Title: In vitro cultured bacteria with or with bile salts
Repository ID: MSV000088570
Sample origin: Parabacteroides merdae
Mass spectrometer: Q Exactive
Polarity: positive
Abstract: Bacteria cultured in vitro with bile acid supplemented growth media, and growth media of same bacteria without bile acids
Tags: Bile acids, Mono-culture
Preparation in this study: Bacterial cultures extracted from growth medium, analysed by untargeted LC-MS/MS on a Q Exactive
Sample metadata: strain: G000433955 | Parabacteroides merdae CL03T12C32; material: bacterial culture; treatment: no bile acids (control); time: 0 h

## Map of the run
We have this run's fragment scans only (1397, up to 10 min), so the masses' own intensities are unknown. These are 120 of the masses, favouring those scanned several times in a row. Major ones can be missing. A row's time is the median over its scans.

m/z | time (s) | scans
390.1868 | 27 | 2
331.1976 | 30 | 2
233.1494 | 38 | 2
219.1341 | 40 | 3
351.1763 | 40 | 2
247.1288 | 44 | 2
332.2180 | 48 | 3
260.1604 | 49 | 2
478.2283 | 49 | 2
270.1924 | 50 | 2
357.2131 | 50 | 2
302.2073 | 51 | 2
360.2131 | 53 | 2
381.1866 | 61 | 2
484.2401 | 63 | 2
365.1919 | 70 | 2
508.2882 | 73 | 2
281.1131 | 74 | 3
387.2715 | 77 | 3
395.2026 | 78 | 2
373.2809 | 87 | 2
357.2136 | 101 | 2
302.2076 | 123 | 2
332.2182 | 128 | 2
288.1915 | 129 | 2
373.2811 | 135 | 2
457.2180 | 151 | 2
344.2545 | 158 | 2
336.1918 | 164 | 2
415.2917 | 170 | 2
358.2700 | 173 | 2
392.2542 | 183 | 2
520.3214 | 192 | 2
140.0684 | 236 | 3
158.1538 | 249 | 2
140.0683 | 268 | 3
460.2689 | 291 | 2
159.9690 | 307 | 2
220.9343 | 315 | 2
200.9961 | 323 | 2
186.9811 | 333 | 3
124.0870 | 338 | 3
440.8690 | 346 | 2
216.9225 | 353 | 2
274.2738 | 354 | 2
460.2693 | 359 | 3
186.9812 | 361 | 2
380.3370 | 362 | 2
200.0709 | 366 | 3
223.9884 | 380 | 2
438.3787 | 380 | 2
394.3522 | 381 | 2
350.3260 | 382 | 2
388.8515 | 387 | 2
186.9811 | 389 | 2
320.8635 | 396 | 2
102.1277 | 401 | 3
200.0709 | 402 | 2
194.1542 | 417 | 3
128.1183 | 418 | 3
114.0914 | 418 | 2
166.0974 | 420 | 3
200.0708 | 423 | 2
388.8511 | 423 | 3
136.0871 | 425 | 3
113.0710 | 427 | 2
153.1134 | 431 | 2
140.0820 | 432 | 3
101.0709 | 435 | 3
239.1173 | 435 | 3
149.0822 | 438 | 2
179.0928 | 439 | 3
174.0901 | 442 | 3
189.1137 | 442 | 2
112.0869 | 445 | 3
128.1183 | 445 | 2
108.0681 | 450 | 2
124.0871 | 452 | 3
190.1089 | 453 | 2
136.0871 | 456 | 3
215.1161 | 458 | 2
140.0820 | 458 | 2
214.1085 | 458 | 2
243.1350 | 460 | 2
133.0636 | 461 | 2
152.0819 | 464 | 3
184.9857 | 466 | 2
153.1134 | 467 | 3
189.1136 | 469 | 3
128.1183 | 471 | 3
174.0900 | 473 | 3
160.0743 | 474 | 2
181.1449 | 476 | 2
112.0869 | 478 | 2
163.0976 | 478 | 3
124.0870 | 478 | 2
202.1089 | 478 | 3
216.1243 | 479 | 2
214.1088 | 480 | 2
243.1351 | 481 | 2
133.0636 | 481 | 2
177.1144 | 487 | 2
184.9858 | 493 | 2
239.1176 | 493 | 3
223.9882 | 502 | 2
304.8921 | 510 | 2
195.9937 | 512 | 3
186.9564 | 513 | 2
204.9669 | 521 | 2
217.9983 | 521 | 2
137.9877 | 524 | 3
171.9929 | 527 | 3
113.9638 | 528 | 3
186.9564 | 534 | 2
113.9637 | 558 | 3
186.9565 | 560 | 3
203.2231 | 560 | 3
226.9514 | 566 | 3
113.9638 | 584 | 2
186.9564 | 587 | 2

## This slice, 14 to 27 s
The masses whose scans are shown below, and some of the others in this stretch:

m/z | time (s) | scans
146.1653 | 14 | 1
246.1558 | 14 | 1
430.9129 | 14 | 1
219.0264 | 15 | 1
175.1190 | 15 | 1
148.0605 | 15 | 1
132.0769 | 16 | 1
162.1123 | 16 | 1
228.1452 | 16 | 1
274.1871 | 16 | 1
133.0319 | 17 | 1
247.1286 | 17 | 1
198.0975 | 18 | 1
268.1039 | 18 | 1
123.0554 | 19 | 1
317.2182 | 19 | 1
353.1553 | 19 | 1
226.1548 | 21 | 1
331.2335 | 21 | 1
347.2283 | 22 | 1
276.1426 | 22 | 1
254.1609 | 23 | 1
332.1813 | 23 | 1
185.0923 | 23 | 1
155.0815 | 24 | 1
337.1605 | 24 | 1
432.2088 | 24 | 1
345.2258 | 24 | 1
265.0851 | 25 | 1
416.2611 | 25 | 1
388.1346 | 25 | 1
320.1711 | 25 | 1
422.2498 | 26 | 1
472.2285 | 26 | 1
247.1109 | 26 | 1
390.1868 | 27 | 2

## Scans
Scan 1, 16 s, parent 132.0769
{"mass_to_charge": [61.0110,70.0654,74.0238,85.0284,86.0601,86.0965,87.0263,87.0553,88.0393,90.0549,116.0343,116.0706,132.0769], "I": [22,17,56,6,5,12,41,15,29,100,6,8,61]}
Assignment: Tentatively Creatine, CN(CC(=O)O)C(=N)N (C4H9N3O2, [M+H]+). (p = 0.61).
Peak formulas, by exact mass:
- 74.0238 C2H4NO2+ (C2H6N2 lost)
- 87.0553 C3H7N2O+ (CH3NO lost)
- 88.0393 C3H6NO2+ (CH4N2 lost)
- 90.0549 C3H8NO2+ (CH2N2 lost)
- 132.0769 precursor
Possible structures for C4H9N3O2 [M+H]+ (probability):
- Creatine, CN(CC(=O)O)C(=N)N (0.61)
- 2-carbamimidamidopropanoic acid, CC(NC(=N)N)C(=O)O (0.08)
- none of these (0.31)

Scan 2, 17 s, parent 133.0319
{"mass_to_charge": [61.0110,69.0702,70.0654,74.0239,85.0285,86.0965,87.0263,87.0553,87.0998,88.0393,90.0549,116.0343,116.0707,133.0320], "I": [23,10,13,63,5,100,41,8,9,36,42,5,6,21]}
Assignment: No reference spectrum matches. Formula: undetermined. Losses from the precursor: CH2O2 to 87.0263. By mass alone: 87.0553 C3H7N2O+, 85.0285 C4H5O2+, 69.0702 C5H9+.

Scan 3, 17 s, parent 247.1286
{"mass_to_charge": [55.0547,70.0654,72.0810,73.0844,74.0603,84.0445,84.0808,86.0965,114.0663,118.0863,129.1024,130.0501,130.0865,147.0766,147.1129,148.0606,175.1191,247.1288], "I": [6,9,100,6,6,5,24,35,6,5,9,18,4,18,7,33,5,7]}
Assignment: Ion C10H19N2O5+, likely [M+H]+ of C10H18N2O5; structure open. (p = 1.00).
Peak formulas, by exact mass:
- 55.0547 C4H7+
- 70.0654 C4H8N+
- 72.0810 C4H10N+
- 74.0603 C3H8NO+
- 84.0445 C4H6NO+
- 84.0808 C5H10N+
- 86.0965 C5H12N+
- 118.0863 C5H12NO2+
- 129.1024 C6H13N2O+
- 130.0501 C5H8NO3+
- 130.0865 C6H12NO2+
- 147.0766 C5H11N2O3+
- 147.1129 C6H15N2O2+
- 148.0606 C5H10NO4+ (C5H9NO lost)
- 247.1288 precursor

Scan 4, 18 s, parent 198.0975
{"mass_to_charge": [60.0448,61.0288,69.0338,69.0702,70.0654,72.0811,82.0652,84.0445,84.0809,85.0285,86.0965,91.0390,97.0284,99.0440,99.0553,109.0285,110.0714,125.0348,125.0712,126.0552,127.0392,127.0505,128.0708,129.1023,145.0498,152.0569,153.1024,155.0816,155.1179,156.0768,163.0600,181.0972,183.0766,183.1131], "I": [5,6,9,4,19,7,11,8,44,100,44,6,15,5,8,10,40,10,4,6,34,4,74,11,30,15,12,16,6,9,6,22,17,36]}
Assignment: Best ion formula, uncertain: C6H16NO6+. This scan alone may not settle the call. (p = 0.69).
Peak formulas, by exact mass:
- 60.0448 C2H6NO+
- 61.0288 C2H5O2+
- 69.0338 C4H5O+
- 69.0702 C5H9+
- 70.0654 C4H8N+
- 72.0811 C4H10N+
- 82.0652 C5H8N+
- 84.0445 C4H6NO+
- 84.0809 C5H10N+
- 85.0285 C4H5O2+
- 86.0965 C5H12N+
- 91.0390 C3H7O3+
- 97.0284 C5H5O2+
- 99.0440 C5H7O2+
- 109.0285 C6H5O2+
- 126.0552 C6H8NO2+
- 127.0392 C6H7O3+
- 145.0498 C6H9O4+ (2 H2O + NH3 lost)
- 163.0600 C6H11O5+ (H2O + NH3 lost)

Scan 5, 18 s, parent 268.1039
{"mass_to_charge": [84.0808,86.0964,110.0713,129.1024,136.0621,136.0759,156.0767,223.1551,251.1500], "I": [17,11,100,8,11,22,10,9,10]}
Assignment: Tentatively Adenosine, Nc1ncnc2c1ncn2C1OC(CO)C(O)C1O (C10H13N5O4, [M+H]+). This scan alone may not settle the call. (p = 0.67).
Peak formulas, by exact mass:
- 84.0808 C5H10N+
- 110.0713 C5H8N3+
- 136.0621 C5H6N5+
- 136.0759 C8H10NO+
- 156.0767 C6H10N3O2+
Possible structures for C10H13N5O4 [M+H]+ (probability):
- Adenosine, Nc1ncnc2c1ncn2C1OC(CO)C(O)C1O (0.67)
- none of these (0.33)

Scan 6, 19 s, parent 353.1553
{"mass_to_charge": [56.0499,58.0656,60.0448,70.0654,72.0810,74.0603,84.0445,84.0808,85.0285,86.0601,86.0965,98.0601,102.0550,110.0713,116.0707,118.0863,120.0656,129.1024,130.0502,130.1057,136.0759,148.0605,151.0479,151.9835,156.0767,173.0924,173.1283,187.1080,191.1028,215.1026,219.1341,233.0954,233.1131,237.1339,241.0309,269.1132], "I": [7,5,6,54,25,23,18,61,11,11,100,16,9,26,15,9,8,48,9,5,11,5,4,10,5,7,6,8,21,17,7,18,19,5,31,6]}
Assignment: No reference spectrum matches. Formula candidates: C13H25N2O9+ 0.61. If C13H25N2O9+: fragment formulas: 269.1132 C12H17N2O5+, 241.0309 C5H9N2O9+, 237.1339 C10H21O6+, 233.1131 C9H17N2O5+, 219.1341 C9H19N2O4+, 215.1026 C9H15N2O4+, 191.1028 C7H15N2O4+, 187.1080 C8H15N2O3+, 173.1283 C8H17N2O2+, 173.0924 C7H13N2O3+, 151.9835 C2H2NO7+, 148.0605 C5H10NO4+, 136.0759 C8H10NO+, 130.0502 C5H8NO3+, 129.1024 C6H13N2O+, 120.0656 C4H10NO3+, 118.0863 C5H12NO2+, 116.0707 C5H10NO2+, 102.0550 C4H8NO2+, 98.0601 C5H8NO+, 86.0965 C5H12N+, 86.0601 C4H8NO+, 85.0285 C4H5O2+, 84.0808 C5H10N+, 84.0445 C4H6NO+, 74.0603 C3H8NO+, 72.0810 C4H10N+, 70.0654 C4H8N+, 60.0448 C2H6NO+, 58.0656 C3H8N+, 56.0499 C3H6N+. Losses from the precursor: C6H10O5 to 191.1028.

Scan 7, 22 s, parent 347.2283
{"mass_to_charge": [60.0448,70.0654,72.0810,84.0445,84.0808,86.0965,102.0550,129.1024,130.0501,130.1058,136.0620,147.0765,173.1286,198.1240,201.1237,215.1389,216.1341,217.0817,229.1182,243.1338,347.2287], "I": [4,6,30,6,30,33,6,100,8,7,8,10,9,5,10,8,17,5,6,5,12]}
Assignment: Tentatively Lys-Ile-Ser, CCC(C)C(NC(=O)C(N)CCCCN)C(=O)NC(CO)C(=O)O or a related isomer (C15H30N4O5, [M+H]+). (p = 0.51).
Peak formulas, by exact mass:
- 60.0448 C2H6NO+
- 70.0654 C4H8N+
- 72.0810 C4H10N+
- 84.0445 C4H6NO+
- 84.0808 C5H10N+
- 86.0965 C5H12N+
- 102.0550 C4H8NO2+
- 129.1024 C6H13N2O+
- 130.0501 C5H8NO3+
- 147.0765 C5H11N2O3+
- 173.1286 C8H17N2O2+
- 198.1240 C9H16N3O2+
- 201.1237 C9H17N2O3+
- 215.1389 C10H19N2O3+
- 216.1341 C9H18N3O3+
- 217.0817 C8H13N2O5+
- 229.1182 C10H17N2O4+
- 243.1338 C11H19N2O4+
- 347.2287 precursor

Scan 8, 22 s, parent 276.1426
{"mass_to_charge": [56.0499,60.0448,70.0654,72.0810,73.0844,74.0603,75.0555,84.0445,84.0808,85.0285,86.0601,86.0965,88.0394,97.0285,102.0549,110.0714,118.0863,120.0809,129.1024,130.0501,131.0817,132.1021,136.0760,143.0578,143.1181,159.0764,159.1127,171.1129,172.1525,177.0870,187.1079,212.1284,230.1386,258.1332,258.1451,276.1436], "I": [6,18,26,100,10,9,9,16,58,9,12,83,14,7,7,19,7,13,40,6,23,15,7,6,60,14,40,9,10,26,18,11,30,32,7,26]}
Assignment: Best ion formula, uncertain: C11H19N5NaO2+. Another ion of the same compound would help confirm this. (p = 0.71).
Peak formulas, by exact mass:
- 56.0499 C3H6N+
- 60.0448 C2H6NO+
- 70.0654 C4H8N+
- 72.0810 C4H10N+
- 74.0603 C3H8NO+
- 75.0555 C2H7N2O+
- 84.0445 C4H6NO+
- 84.0808 C5H10N+
- 85.0285 C4H5O2+
- 86.0601 C4H8NO+
- 86.0965 C5H12N+
- 88.0394 C3H6NO2+
- 97.0285 C5H5O2+
- 102.0549 C4H8NO2+
- 110.0714 C5H8N3+
- 118.0863 C5H12NO2+
- 120.0809 C8H10N+
- 129.1024 C6H13N2O+
- 131.0817 C5H11N2O2+
- 132.1021 C6H14NO2+
- 136.0760 C8H10NO+
- 143.0578 C7H8N2Na+
- 143.1181 C7H15N2O+
- 159.0764 C7H10N3Na+•
- 159.1127 C7H15N2O2+
- 171.1129 C8H15N2O2+
- 187.1079 C9H14N3Na+•
- 230.1386 C10H17N5Na+ (CH2O2 lost)
- 258.1332 C11H17N5NaO+ (H2O lost)
- 276.1436 precursor

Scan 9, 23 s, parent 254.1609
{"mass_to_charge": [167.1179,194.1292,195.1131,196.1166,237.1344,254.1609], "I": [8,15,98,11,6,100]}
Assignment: Tentatively Verpacamide A, NC(N)=NCCCC1NC(=O)C2CCCN2C1=O or a related isomer (C11H19N5O2, [M+H]+). (p = 0.60). Class: Carboxylic acids and derivatives.
Peak formulas, by exact mass:
- 167.1179 C9H15N2O+ (C2H5N3O lost)
- 194.1292 C10H16N3O+ (CH4N2O lost)
- 195.1131 C10H15N2O2+ (CH5N3 lost)
- 237.1344 C11H17N4O2+ (NH3 lost)
- 254.1609 precursor

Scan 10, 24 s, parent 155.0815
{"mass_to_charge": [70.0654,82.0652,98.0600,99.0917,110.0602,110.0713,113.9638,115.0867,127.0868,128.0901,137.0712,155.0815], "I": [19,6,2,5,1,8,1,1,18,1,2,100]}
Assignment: Likely Cyclo-prolylglycine, O=C1NCC(=O)N2CCCC12 or a close isomer (C7H10N2O2, [M+H]+). (p = 0.86). Class: Carboxylic acids and derivatives.
Peak formulas, by exact mass:
- 70.0654 C4H8N+ (C3H3NO2 lost)
- 82.0652 C5H8N+ (C2H3NO2 lost)
- 98.0600 C5H8NO+ (C2H3NO lost)
- 99.0917 C5H11N2+ (C2O2 lost)
- 110.0602 C6H8NO+ (CH3NO lost)
- 127.0868 C6H11N2O+ (CO lost)
- 137.0712 C7H9N2O+ (H2O lost)
- 155.0815 precursor

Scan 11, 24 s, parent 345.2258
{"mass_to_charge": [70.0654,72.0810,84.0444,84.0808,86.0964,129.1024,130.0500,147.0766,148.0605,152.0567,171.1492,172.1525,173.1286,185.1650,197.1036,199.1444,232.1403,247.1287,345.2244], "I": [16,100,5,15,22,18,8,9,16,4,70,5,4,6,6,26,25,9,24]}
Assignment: Ion C14H29N6O4+, likely [M+H]+ of C14H28N6O4; structure open. This scan alone may not settle the call. (p = 0.82).
Peak formulas, by exact mass:
- 70.0654 C4H8N+
- 72.0810 C4H10N+
- 84.0444 C4H6NO+
- 84.0808 C5H10N+
- 86.0964 C5H12N+
- 129.1024 C6H13N2O+
- 130.0500 C5H8NO3+
- 147.0766 C5H11N2O3+
- 148.0605 C5H10NO4+
- 152.0567 C5H6N5O+
- 171.1492 C9H19N2O+
- 173.1286 C8H17N2O2+
- 185.1650 C10H21N2O+
- 197.1036 C8H13N4O2+
- 199.1444 C10H19N2O2+
- 232.1403 C8H18N5O3+
- 345.2244 precursor

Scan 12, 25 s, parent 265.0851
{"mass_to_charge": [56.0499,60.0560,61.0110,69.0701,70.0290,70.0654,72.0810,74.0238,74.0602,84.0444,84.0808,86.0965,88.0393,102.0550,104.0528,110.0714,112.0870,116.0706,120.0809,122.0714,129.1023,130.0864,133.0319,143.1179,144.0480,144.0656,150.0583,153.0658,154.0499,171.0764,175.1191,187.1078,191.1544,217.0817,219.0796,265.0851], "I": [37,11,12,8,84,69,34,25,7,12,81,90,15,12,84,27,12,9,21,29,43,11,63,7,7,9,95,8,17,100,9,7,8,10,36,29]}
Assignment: Likely CSCCC(NC(=O)CC(N)C(=O)O)C(=O)O (C9H16N2O5S, [M+H]+). (p = 0.76).
Peak formulas, by exact mass:
- 56.0499 C3H6N+
- 61.0110 C2H5S+
- 69.0701 C5H9+
- 70.0290 C3H4NO+
- 70.0654 C4H8N+
- 72.0810 C4H10N+
- 74.0238 C2H4NO2+
- 74.0602 C3H8NO+
- 84.0444 C4H6NO+
- 84.0808 C5H10N+
- 86.0965 C5H12N+
- 88.0393 C3H6NO2+
- 102.0550 C4H8NO2+
- 104.0528 C4H10NS+
- 116.0706 C5H10NO2+
- 120.0809 C8H10N+
- 129.1023 C6H13N2O+
- 130.0864 C6H12NO2+
- 133.0319 C5H9O2S+ from *C(CCSC)C(=O)O
- 143.1179 C7H15N2O+
- 144.0480 C6H10NOS+
- 144.0656 C6H10NO3+
- 150.0583 C5H12NO2S+ from *NC(CCSC)C(=O)O
- 153.0658 C7H9N2O2+
- 154.0499 C7H8NO3+
- 171.0764 C7H11N2O3+ (C2H6O2S lost)
- 187.1078 C8H15N2O3+ (CH2O2S lost)
- 217.0817 C8H13N2O5+ (CH4S lost)
- 219.0796 C8H15N2O3S+ (CH2O2 lost)
- 265.0851 precursor
Possible structures for C9H16N2O5S [M+H]+ (probability):
- CSCCC(NC(=O)CC(N)C(=O)O)C(=O)O (0.76)
- none of these (0.24)

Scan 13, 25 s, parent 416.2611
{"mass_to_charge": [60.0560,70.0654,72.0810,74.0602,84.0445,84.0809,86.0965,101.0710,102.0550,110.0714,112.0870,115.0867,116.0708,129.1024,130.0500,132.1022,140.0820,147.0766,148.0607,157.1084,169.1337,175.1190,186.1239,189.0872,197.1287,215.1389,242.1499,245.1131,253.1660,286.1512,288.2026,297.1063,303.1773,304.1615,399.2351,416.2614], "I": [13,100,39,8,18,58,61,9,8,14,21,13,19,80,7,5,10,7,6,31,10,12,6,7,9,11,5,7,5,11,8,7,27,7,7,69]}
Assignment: Tentatively Ile-Gln-Arg, CCC(C)C(N)C(=O)NC(CCC(N)=O)C(=O)NC(CCCN=C(N)N)C(=O)O or a related isomer (C17H33N7O5, [M+H]+). (p = 0.51). Class: Polypeptides.
Peak formulas, by exact mass:
- 70.0654 C4H8N+
- 72.0810 C4H10N+
- 74.0602 C3H8NO+
- 84.0445 C4H6NO+
- 84.0809 C5H10N+
- 86.0965 C5H12N+
- 101.0710 C4H9N2O+
- 102.0550 C4H8NO2+
- 110.0714 C5H8N3+
- 112.0870 C5H10N3+
- 115.0867 C5H11N2O+
- 116.0708 C5H10NO2+
- 129.1024 C6H13N2O+
- 130.0500 C5H8NO3+
- 132.1022 C6H14NO2+
- 140.0820 C6H10N3O+
- 147.0766 C5H11N2O3+
- 148.0607 C5H10NO4+
- 157.1084 C6H13N4O+
- 169.1337 C9H17N2O+
- 175.1190 C6H15N4O2+
- 186.1239 C8H16N3O2+
- 189.0872 C7H13N2O4+
- 197.1287 C10H17N2O2+
- 215.1389 C10H19N2O3+
- 242.1499 C11H20N3O3+
- 245.1131 C10H17N2O5+
- 253.1660 C12H21N4O2+
- 286.1512 C11H20N5O4+
- 288.2026 C12H26N5O3+
- 303.1773 C11H23N6O4+
- 304.1615 C11H22N5O5+
- 399.2351 C17H31N6O5+ (NH3 lost)
- 416.2614 precursor

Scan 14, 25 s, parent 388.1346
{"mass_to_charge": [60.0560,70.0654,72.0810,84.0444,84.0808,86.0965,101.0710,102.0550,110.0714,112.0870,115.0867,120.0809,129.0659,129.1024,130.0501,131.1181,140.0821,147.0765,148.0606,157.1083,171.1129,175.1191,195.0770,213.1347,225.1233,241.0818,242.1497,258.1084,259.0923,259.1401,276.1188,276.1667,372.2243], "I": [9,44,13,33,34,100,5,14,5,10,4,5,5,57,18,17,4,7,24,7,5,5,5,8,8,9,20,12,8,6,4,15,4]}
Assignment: Ion C15H22N3O9+, likely [M+H]+ of C15H21N3O9; structure open. (p = 0.71).
Peak formulas, by exact mass:
- 70.0654 C4H8N+
- 72.0810 C4H10N+
- 84.0444 C4H6NO+
- 84.0808 C5H10N+
- 86.0965 C5H12N+
- 101.0710 C4H9N2O+
- 102.0550 C4H8NO2+
- 110.0714 C5H8N3+
- 112.0870 C5H10N3+
- 115.0867 C5H11N2O+
- 120.0809 C8H10N+
- 129.0659 C5H9N2O2+
- 129.1024 C6H13N2O+
- 130.0501 C5H8NO3+
- 131.1181 C6H15N2O+
- 140.0821 C6H10N3O+
- 147.0765 C5H11N2O3+
- 148.0606 C5H10NO4+
- 171.1129 C8H15N2O2+
- 195.0770 C9H11N2O3+
- 225.1233 C11H17N2O3+
- 241.0818 C10H13N2O5+
- 242.1497 C11H20N3O3+
- 258.1084 C10H16N3O5+
- 259.0923 C10H15N2O6+
- 276.1188 C10H18N3O6+
Possible structures (probability):
- O=C(O)CCC(NC(=O)C(CCC(=O)O)NC(=O)C1CCC(=O)N1)C(=O)O as [M+H]+ (in silico) (0.10)
- H-Glu-Glu-Glu-OH, NC(CCC(=O)O)C(=O)NC(CCC(=O)O)C(=O)NC(CCC(=O)O)C(=O)O as [M+H-H2O]+ (0.08)
- none of these (0.82)

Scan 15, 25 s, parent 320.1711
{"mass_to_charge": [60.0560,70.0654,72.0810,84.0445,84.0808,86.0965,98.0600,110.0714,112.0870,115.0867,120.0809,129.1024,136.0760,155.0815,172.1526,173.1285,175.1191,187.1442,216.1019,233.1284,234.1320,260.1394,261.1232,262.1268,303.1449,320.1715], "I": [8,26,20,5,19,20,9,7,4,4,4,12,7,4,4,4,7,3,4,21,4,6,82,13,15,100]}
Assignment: Tentatively N=C(N)NCCCC1NC(=O)C(Cc2ccc(O)cc2)NC1=O or a related isomer (C15H21N5O3, [M+H]+). (p = 0.67).
Peak formulas, by exact mass:
- 70.0654 C4H8N+
- 72.0810 C4H10N+
- 84.0445 C4H6NO+
- 84.0808 C5H10N+
- 86.0965 C5H12N+
- 98.0600 C5H8NO+
- 110.0714 C5H8N3+
- 112.0870 C5H10N3+
- 115.0867 C5H11N2O+
- 120.0809 C8H10N+
- 129.1024 C6H13N2O+
- 136.0760 C8H10NO+
- 155.0815 C7H11N2O2+
- 173.1285 C8H17N2O2+
- 175.1191 C6H15N4O2+
- 187.1442 C9H19N2O2+
- 216.1019 C13H14NO2+
- 233.1284 C13H17N2O2+ (C2H5N3O lost)
- 260.1394 C14H18N3O2+ (CH4N2O lost)
- 261.1232 C14H17N2O3+ (CH5N3 lost)
- 303.1449 C15H19N4O3+ (NH3 lost)
- 320.1715 precursor

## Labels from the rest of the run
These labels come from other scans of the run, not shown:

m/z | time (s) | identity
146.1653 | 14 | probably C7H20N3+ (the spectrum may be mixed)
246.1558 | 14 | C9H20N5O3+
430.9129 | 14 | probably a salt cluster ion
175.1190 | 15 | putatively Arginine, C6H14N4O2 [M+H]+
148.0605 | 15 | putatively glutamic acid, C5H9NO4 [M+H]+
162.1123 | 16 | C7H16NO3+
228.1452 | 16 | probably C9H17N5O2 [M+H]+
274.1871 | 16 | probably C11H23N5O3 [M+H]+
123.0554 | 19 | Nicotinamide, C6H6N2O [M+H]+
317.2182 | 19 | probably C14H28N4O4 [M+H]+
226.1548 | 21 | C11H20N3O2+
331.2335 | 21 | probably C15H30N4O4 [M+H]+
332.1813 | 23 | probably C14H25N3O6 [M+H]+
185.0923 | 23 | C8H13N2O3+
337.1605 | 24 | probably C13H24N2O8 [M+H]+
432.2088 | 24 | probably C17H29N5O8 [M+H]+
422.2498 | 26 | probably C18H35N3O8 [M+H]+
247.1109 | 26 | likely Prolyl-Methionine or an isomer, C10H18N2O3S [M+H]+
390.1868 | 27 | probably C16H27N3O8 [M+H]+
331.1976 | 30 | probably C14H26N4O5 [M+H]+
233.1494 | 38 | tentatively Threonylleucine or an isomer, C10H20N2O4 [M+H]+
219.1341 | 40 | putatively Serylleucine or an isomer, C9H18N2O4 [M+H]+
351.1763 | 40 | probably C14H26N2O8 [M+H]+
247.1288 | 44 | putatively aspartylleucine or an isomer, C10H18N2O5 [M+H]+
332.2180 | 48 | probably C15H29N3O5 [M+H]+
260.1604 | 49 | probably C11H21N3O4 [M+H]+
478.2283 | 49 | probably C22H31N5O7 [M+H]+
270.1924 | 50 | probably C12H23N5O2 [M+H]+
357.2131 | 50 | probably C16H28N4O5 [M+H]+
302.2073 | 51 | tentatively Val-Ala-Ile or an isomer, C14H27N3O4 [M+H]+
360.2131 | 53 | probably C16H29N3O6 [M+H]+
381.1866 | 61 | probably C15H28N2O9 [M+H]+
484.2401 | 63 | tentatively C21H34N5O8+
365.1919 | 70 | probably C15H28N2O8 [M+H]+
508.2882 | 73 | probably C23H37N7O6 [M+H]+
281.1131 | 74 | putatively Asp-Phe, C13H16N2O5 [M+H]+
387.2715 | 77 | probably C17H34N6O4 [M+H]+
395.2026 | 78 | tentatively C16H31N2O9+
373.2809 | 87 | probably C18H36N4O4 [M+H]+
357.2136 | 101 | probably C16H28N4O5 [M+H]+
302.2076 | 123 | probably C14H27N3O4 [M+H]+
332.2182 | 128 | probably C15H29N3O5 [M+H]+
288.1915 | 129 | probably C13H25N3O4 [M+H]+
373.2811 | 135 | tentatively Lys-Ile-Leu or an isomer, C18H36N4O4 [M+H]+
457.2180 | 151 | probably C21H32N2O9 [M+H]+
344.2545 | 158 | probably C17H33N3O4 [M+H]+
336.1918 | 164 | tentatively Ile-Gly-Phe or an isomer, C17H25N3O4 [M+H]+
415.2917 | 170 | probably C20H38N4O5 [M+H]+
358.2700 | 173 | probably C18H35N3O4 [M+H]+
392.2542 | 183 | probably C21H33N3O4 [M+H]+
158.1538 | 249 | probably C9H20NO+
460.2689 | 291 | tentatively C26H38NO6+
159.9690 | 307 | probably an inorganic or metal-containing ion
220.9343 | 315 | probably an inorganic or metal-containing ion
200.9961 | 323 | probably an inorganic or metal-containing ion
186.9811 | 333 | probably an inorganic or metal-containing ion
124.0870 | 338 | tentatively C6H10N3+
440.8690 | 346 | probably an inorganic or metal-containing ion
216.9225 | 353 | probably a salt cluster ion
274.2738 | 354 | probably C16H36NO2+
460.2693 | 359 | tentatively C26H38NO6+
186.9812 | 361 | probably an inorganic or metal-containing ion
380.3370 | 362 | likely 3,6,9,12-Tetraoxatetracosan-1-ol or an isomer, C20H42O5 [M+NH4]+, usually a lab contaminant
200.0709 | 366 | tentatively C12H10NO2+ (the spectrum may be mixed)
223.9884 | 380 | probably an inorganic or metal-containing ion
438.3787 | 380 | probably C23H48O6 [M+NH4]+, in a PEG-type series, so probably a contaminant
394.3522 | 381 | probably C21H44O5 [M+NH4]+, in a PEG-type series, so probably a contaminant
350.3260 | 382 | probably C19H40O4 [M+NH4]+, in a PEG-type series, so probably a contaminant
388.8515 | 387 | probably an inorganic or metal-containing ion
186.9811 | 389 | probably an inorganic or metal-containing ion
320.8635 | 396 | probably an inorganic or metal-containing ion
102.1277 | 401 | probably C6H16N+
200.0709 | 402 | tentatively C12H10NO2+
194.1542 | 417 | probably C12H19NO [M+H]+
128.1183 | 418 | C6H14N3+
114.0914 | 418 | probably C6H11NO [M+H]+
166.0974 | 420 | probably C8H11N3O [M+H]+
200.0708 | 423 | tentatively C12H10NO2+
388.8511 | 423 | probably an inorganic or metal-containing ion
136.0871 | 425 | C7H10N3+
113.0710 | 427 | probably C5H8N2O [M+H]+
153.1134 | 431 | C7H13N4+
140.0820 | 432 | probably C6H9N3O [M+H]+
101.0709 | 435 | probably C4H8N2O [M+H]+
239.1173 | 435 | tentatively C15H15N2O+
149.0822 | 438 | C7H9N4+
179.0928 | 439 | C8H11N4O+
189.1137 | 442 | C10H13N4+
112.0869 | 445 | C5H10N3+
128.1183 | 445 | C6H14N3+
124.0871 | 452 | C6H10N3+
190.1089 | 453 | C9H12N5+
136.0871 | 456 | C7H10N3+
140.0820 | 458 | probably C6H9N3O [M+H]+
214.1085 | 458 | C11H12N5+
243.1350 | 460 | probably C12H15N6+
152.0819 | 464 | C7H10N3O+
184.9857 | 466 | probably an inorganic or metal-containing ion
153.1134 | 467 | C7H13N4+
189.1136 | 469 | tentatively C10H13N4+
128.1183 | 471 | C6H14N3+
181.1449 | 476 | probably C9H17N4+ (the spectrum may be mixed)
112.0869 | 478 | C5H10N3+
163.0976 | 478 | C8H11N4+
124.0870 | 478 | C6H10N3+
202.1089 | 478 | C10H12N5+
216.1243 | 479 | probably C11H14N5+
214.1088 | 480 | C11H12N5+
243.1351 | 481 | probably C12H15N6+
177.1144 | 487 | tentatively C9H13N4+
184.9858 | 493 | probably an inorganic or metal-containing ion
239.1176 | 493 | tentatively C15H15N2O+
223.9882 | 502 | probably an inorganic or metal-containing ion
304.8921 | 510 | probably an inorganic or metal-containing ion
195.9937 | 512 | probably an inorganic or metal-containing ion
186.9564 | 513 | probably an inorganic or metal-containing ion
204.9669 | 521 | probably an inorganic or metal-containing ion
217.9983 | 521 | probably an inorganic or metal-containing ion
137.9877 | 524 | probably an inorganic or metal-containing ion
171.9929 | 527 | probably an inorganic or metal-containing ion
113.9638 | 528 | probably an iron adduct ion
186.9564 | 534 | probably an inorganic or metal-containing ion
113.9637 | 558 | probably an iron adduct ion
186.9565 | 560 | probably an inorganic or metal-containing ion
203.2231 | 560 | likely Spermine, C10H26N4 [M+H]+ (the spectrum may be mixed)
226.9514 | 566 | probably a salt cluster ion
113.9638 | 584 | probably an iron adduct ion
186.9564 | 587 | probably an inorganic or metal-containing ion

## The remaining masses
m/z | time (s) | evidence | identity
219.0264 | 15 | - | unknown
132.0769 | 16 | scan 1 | tentatively Creatine, C4H9N3O2 [M+H]+
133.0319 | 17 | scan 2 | unknown
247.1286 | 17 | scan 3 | probably C10H18N2O5 [M+H]+
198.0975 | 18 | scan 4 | tentatively C6H16NO6+
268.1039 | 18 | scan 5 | tentatively Adenosine, C10H13N5O4 [M+H]+
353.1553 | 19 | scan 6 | unknown
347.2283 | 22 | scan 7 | tentatively Lys-Ile-Ser or an isomer, C15H30N4O5 [M+H]+
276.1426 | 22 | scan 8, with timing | probably [M+Na]+ of the molecule that gives 254.1609 (tentatively Verpacamide A or an isomer)
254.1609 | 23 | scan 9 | tentatively Verpacamide A or an isomer, C11H19N5O2 [M+H]+
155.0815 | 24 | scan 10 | likely Cyclo-prolylglycine or an isomer, C7H10N2O2 [M+H]+
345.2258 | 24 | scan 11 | probably C14H28N6O4 [M+H]+
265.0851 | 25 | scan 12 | likely CSCCC(NC(=O)CC(N)C(=O)O)C(=O)O, C9H16N2O5S [M+H]+
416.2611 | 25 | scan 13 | tentatively Ile-Gln-Arg or an isomer, C17H33N7O5 [M+H]+
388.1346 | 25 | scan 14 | probably C15H21N3O9 [M+H]+
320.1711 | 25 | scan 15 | tentatively N=C(N)NCCCC1NC(=O)C(Cc2ccc(O)cc2)NC1=O or an isomer, C15H21N5O3 [M+H]+
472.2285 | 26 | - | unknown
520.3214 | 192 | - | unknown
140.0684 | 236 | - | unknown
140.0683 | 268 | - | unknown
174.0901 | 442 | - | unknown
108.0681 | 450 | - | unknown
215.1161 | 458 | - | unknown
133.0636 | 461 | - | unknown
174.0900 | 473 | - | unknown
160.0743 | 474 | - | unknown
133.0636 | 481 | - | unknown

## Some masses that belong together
- At 23 s, 2 masses probably come from one molecule, tentatively Verpacamide A or an isomer (C11H19N5O2): 254.1609 [M+H]+ and 276.1426 [M+Na]+.